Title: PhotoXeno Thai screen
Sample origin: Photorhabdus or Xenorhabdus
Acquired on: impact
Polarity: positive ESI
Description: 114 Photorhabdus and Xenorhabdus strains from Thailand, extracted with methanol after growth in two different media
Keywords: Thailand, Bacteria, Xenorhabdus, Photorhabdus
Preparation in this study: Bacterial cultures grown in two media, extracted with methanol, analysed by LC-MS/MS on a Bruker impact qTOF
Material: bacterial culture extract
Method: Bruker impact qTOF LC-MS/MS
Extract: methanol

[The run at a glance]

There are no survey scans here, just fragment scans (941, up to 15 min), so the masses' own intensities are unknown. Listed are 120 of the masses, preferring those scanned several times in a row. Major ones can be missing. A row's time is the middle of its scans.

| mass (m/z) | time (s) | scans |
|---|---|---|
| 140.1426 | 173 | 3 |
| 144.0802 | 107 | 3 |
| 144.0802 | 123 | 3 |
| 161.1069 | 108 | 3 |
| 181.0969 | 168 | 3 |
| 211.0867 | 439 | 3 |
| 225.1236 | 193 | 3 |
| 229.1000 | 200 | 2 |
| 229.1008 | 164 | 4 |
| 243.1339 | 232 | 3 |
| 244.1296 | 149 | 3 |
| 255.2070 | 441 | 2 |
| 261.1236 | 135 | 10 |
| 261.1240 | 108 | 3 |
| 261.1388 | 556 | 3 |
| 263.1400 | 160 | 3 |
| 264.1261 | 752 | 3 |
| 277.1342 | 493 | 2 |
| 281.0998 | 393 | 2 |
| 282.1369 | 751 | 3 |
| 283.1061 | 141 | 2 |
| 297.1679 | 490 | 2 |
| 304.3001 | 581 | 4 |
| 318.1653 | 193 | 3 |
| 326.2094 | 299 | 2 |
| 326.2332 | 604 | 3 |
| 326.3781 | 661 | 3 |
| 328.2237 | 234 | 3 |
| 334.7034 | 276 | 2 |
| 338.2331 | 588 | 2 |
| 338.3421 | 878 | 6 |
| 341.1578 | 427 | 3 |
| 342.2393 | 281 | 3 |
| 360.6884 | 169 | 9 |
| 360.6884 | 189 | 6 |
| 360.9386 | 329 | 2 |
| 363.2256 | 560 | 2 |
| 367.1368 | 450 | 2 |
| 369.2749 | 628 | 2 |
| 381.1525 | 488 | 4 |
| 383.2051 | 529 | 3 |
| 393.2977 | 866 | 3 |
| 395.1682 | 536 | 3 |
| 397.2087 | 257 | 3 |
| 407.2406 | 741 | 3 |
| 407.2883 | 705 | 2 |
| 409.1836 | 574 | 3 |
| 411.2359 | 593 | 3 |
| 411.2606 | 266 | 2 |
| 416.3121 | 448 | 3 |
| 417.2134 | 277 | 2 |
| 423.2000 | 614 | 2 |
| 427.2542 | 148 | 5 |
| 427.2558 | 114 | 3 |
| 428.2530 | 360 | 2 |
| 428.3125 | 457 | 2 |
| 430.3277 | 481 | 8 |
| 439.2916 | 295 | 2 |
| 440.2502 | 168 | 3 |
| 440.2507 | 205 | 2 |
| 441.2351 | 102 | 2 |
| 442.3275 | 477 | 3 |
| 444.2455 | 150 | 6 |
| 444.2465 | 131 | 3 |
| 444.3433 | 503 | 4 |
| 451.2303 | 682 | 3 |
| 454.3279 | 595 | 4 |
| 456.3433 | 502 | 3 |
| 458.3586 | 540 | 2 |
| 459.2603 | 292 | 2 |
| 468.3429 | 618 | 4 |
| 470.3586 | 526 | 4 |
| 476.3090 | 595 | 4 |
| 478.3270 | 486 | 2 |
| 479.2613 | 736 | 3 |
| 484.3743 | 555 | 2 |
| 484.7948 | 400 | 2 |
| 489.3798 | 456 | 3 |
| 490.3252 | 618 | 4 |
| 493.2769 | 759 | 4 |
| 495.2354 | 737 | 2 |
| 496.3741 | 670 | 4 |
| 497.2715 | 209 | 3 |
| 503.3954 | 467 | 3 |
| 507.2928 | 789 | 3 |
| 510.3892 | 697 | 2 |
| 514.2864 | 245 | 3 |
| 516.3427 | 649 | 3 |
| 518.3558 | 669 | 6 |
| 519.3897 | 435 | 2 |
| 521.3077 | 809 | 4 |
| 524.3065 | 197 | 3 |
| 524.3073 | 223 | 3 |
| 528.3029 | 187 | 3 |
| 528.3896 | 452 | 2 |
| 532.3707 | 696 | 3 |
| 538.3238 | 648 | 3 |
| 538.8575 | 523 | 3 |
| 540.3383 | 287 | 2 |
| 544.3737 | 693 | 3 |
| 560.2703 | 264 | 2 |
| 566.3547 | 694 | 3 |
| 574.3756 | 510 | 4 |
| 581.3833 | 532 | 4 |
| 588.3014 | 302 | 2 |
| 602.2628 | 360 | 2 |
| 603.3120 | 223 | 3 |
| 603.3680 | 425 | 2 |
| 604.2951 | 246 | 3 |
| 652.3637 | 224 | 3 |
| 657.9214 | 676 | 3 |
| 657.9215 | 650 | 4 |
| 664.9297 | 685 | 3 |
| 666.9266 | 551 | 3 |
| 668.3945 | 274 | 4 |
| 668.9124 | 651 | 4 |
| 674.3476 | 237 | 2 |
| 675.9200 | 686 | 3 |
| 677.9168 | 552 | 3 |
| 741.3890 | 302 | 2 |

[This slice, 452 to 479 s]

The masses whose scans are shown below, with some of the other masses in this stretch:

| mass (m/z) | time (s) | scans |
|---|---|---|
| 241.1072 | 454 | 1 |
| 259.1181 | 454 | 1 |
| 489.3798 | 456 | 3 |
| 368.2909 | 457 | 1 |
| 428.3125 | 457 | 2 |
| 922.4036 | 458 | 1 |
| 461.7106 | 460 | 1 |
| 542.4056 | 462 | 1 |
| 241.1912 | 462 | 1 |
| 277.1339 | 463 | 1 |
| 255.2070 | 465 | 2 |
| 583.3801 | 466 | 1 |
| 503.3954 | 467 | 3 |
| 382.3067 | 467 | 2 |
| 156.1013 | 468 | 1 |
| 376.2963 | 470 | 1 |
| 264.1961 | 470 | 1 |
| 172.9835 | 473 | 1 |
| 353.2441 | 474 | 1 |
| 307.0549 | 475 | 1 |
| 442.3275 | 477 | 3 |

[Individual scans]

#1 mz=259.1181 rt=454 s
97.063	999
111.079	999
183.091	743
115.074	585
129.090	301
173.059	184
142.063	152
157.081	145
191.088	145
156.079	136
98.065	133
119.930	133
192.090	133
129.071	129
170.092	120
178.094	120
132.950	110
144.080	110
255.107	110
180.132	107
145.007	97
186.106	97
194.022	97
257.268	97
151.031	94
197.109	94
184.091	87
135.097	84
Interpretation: Ranked ion formulas (unconfirmed): C13H15N4O2+ 0.34.

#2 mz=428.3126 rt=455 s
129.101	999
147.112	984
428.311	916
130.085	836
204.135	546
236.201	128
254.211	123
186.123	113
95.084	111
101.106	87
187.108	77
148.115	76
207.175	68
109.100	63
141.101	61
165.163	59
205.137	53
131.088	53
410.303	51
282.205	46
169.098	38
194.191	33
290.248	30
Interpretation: Ion formula probably C22H42N3O5+. Estimated probability 0.51.
Ranked candidates for C22H41N3O5 [M+H]+: CCCCC=CCCCCCC(O)CC(=O)NCC(=O)NC(CCCCN)C(=O)O (in silico): 0.18; none of these: 0.82
Peaks: 95.084 C7H11+; 101.106 C5H13N2+; 109.100 C8H13+; 130.085 C6H12NO2+; 141.101 C7H13N2O+; 147.112 C6H15N2O2+; 165.163 C12H21+; 186.123 C8H16N3O2+; 207.175 C14H23O+; 236.201 C15H26NO+ (loss of C7H16N2O4); 254.211 C15H28NO2+ (loss of C7H14N2O3); 282.205 C16H28NO3+ (loss of C6H14N2O2); 428.311 C22H42N3O5+ (precursor)

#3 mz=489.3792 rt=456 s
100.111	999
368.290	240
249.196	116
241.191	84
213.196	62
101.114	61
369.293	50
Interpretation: Ion C28H49N4O3+, likely [M+H]+ of C28H48N4O3; structure open. Estimated probability 0.84. Likely class: Carboxylic acids and derivatives. A better scan would help confirm this.
Peaks: 100.111 C6H14N+; 213.196 C12H25N2O+; 249.196 C15H25N2O+

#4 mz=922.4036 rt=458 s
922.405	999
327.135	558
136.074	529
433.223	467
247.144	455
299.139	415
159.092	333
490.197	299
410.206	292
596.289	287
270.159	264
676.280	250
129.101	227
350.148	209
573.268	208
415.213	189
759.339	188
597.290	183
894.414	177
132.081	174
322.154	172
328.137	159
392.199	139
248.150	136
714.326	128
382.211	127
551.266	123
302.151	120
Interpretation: Ion formula probably C52H56N7O9+. Estimated probability 0.53.
Peaks: 132.081 C9H10N+; 136.074 C8H10NO+; 159.092 C10H11N2+; 270.159 C16H20N3O+; 894.414 C51H56N7O8+ (loss of CO); 922.405 C52H56N7O9+ (precursor)

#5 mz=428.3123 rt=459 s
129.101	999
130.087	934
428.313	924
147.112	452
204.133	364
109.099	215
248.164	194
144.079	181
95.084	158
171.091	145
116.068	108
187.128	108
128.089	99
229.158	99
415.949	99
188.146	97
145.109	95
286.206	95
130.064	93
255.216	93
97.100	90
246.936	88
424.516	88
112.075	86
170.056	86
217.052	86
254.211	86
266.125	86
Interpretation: Fragments with one fitting formula: 116.068 C5H10NO2+, 97.100 C7H13+.

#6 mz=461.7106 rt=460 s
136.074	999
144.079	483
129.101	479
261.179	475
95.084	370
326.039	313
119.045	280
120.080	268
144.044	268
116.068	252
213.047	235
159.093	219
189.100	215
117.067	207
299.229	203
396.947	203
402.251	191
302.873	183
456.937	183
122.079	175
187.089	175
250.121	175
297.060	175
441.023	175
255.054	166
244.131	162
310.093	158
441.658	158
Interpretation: Fragments with one fitting formula: 122.079 C4H12NO3+, 116.068 C5H10NO2+.

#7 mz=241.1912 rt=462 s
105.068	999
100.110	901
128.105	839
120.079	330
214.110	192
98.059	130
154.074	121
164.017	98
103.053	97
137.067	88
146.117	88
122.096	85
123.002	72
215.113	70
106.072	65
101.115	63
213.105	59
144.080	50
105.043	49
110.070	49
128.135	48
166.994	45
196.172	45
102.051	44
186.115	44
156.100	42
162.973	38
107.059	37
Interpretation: Ranked ion formulas (unconfirmed): C13H25N2O2+ 0.63. Assuming C13H25N2O2+: assigned ions: 156.100 C8H14NO2+, 146.117 C7H16NO2+, 128.105 C7H14NO+, 122.096 C8H12N+, 105.068 C8H9+, 105.043 C6H5N2+, 103.053 C8H7+, 100.110 C6H14N+, 98.059 C5H8NO+.

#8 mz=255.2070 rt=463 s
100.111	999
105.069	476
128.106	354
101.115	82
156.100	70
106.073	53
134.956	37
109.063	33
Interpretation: Ranked ion formulas (unconfirmed): C14H27N2O2+ 0.18. Fragments with one fitting formula: 100.111 C6H14N+.

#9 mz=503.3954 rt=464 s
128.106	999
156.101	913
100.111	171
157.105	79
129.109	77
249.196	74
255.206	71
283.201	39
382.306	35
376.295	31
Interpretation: Tentatively CNC(CC(C)C)C(=O)N(C)C(CC(C)C)C(=O)N(C)C(CC(C)C)C(=O)NCCc1ccccc1 or a related isomer (C29H50N4O3, [M+H]+). Estimated probability 0.67.
Peaks: 100.111 C6H14N+; 128.106 C7H14NO+; 156.101 C8H14NO2+; 249.196 C15H25N2O+

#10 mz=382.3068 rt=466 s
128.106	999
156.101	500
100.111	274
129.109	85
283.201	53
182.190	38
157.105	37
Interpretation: Ranked ion formulas (unconfirmed): C19H45NO4P+ 0.26. Fragments with one fitting formula: 100.111 C6H14N+.

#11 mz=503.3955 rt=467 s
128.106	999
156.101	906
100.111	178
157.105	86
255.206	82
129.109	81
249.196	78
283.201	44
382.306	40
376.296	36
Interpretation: Tentatively CNC(CC(C)C)C(=O)N(C)C(CC(C)C)C(=O)N(C)C(CC(C)C)C(=O)NCCc1ccccc1 or a related isomer (C29H50N4O3, [M+H]+). Estimated probability 0.67.
Peaks: 100.111 C6H14N+; 128.106 C7H14NO+; 156.101 C8H14NO2+; 249.196 C15H25N2O+

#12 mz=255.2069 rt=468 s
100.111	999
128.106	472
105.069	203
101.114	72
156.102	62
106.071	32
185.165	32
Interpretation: Ranked ion formulas (unconfirmed): C14H27N2O2+ 0.49. Fragments with one fitting formula: 100.111 C6H14N+.

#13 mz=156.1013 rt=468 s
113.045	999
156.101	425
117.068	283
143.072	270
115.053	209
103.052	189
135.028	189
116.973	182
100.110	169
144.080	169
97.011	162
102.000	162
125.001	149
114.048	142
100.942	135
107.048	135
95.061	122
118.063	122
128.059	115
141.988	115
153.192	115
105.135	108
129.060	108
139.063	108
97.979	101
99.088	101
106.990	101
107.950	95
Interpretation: Ion formula probably C8H14NO2+. Much of the strong signal is not assigned to this ion.

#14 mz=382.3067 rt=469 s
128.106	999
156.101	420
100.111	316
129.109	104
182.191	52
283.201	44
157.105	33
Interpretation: Ranked ion formulas (unconfirmed): C21H40N3O3+ 0.08. Fragments with one fitting formula: 100.111 C6H14N+.

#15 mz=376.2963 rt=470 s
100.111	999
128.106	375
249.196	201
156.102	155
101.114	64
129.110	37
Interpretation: Ion C22H38N3O2+, likely [M+H]+ of C22H37N3O2; structure open. Estimated probability 0.89.
Ranked candidates for C22H37N3O2 [M+H]+: CNC(CC(C)C)C(=O)N(C)C(CC(C)C)C(=O)NCCc1ccccc1 (in silico): 0.15; none of these: 0.85
Peaks: 100.111 C6H14N+; 128.106 C7H14NO+; 156.102 C8H14NO2+; 249.196 C15H25N2O+ (loss of C7H13NO)

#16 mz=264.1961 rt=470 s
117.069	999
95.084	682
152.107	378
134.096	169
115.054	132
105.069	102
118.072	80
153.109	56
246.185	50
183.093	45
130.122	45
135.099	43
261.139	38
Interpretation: Ion C16H26NO2+, likely [M+H]+ of C16H25NO2; structure open. Estimated probability 0.98.
Peaks: 95.084 C7H11+ (loss of C9H15NO2); 105.069 C8H9+ (loss of C8H17NO2); 115.054 C9H7+; 117.069 C9H9+ (loss of C7H17NO2); 130.122 C7H16NO+ (loss of C9H10O); 134.096 C9H12N+ (loss of C7H14O2); 152.107 C9H14NO+ (loss of C7H12O); 246.185 C16H24NO+ (loss of H2O)

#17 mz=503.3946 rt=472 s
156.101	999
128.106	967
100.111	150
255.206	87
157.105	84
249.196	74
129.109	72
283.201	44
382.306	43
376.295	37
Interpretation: Tentatively CNC(CC(C)C)C(=O)N(C)C(CC(C)C)C(=O)N(C)C(CC(C)C)C(=O)NCCc1ccccc1 or a related isomer (C29H50N4O3, [M+H]+). Estimated probability 0.67.
Peaks: 100.111 C6H14N+; 128.106 C7H14NO+; 156.101 C8H14NO2+; 249.196 C15H25N2O+

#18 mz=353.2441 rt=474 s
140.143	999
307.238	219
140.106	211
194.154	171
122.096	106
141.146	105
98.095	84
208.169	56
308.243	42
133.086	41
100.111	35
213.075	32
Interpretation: Ion formula probably C19H33N2O4+. Estimated probability 0.76.
Peaks: 98.095 C6H12N+; 122.096 C8H12N+; 140.106 C8H14NO+; 140.143 C9H18N+; 194.154 C12H20NO+ (loss of C7H13NO3); 208.169 C13H22NO+ (loss of C6H11NO3); 307.238 C18H31N2O2+ (loss of CH2O2)

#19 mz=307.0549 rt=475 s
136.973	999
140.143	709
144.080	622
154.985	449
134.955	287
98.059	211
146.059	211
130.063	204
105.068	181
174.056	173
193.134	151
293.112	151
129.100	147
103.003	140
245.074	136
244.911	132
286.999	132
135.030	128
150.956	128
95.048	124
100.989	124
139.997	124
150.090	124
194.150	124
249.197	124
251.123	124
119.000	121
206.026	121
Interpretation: No confident match or formula.

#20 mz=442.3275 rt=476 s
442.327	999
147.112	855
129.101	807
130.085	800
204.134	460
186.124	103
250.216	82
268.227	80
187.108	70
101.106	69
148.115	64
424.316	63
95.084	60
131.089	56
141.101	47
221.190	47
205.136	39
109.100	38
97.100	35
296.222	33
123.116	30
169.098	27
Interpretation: Ion C23H44N3O5+, likely [M+H]+ of C23H43N3O5; structure open. Estimated probability 0.72.
Peaks: 95.084 C7H11+; 97.100 C7H13+; 101.106 C5H13N2+; 109.100 C8H13+; 130.085 C6H12NO2+; 141.101 C7H13N2O+; 147.112 C6H15N2O2+; 187.108 C8H15N2O3+; 221.190 C15H25O+; 250.216 C16H28NO+ (loss of C7H16N2O4); 268.227 C16H30NO2+ (loss of C7H14N2O3); 424.316 C23H42N3O4+ (loss of H2O); 442.327 C23H44N3O5+ (precursor)

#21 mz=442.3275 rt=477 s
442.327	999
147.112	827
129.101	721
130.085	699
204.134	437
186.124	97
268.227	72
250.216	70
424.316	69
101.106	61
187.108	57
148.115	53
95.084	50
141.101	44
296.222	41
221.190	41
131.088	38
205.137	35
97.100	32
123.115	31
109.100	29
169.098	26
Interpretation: Ion C23H44N3O5+, likely [M+H]+ of C23H43N3O5; structure open. Estimated probability 0.72.
Peaks: 95.084 C7H11+; 101.106 C5H13N2+; 130.085 C6H12NO2+; 141.101 C7H13N2O+; 147.112 C6H15N2O2+; 187.108 C8H15N2O3+; 221.190 C15H25O+; 250.216 C16H28NO+ (loss of C7H16N2O4); 268.227 C16H30NO2+ (loss of C7H14N2O3); 296.222 C17H30NO3+ (loss of C6H14N2O2); 424.316 C23H42N3O4+ (loss of H2O); 442.327 C23H44N3O5+ (precursor)

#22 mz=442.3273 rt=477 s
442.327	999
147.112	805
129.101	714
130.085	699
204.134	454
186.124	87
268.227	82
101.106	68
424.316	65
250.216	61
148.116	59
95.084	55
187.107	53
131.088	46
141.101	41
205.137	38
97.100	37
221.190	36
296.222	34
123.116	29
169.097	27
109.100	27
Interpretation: Ion C23H44N3O5+, likely [M+H]+ of C23H43N3O5; structure open. Estimated probability 0.72.
Peaks: 95.084 C7H11+; 97.100 C7H13+; 101.106 C5H13N2+; 130.085 C6H12NO2+; 141.101 C7H13N2O+; 147.112 C6H15N2O2+; 187.107 C8H15N2O3+; 221.190 C15H25O+; 250.216 C16H28NO+ (loss of C7H16N2O4); 268.227 C16H30NO2+ (loss of C7H14N2O3); 424.316 C23H42N3O4+ (loss of H2O); 442.327 C23H44N3O5+ (precursor)

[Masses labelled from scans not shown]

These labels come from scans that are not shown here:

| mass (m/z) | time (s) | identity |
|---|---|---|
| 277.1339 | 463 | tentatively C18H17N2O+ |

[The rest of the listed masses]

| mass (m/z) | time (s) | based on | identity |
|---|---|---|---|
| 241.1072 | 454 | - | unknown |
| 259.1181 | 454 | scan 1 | unknown |
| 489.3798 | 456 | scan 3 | probably C28H48N4O3 [M+H]+ |
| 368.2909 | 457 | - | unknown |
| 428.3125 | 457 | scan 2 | tentatively C22H42N3O5+ |
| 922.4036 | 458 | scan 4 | tentatively C52H56N7O9+ |
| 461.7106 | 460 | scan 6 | unknown |
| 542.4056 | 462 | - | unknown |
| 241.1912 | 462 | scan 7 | unknown |
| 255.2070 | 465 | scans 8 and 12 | unknown |
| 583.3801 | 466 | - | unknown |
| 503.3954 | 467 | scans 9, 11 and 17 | tentatively CNC(CC(C)C)C(=O)N(C)C(CC(C)C)C(=O)N(C)C(CC(C)C)C(=O)NCCc1ccccc1 or an isomer, C29H50N4O3 [M+H]+ |
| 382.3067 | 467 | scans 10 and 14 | unknown |
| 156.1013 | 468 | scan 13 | tentatively C8H14NO2+ (the spectrum may be mixed) |
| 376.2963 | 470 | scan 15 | probably C22H37N3O2 [M+H]+ |
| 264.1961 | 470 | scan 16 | probably C16H25NO2 [M+H]+ |
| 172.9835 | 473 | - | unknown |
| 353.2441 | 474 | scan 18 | tentatively C19H33N2O4+ |
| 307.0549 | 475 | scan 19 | unknown |
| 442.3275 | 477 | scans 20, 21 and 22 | probably C23H43N3O5 [M+H]+ |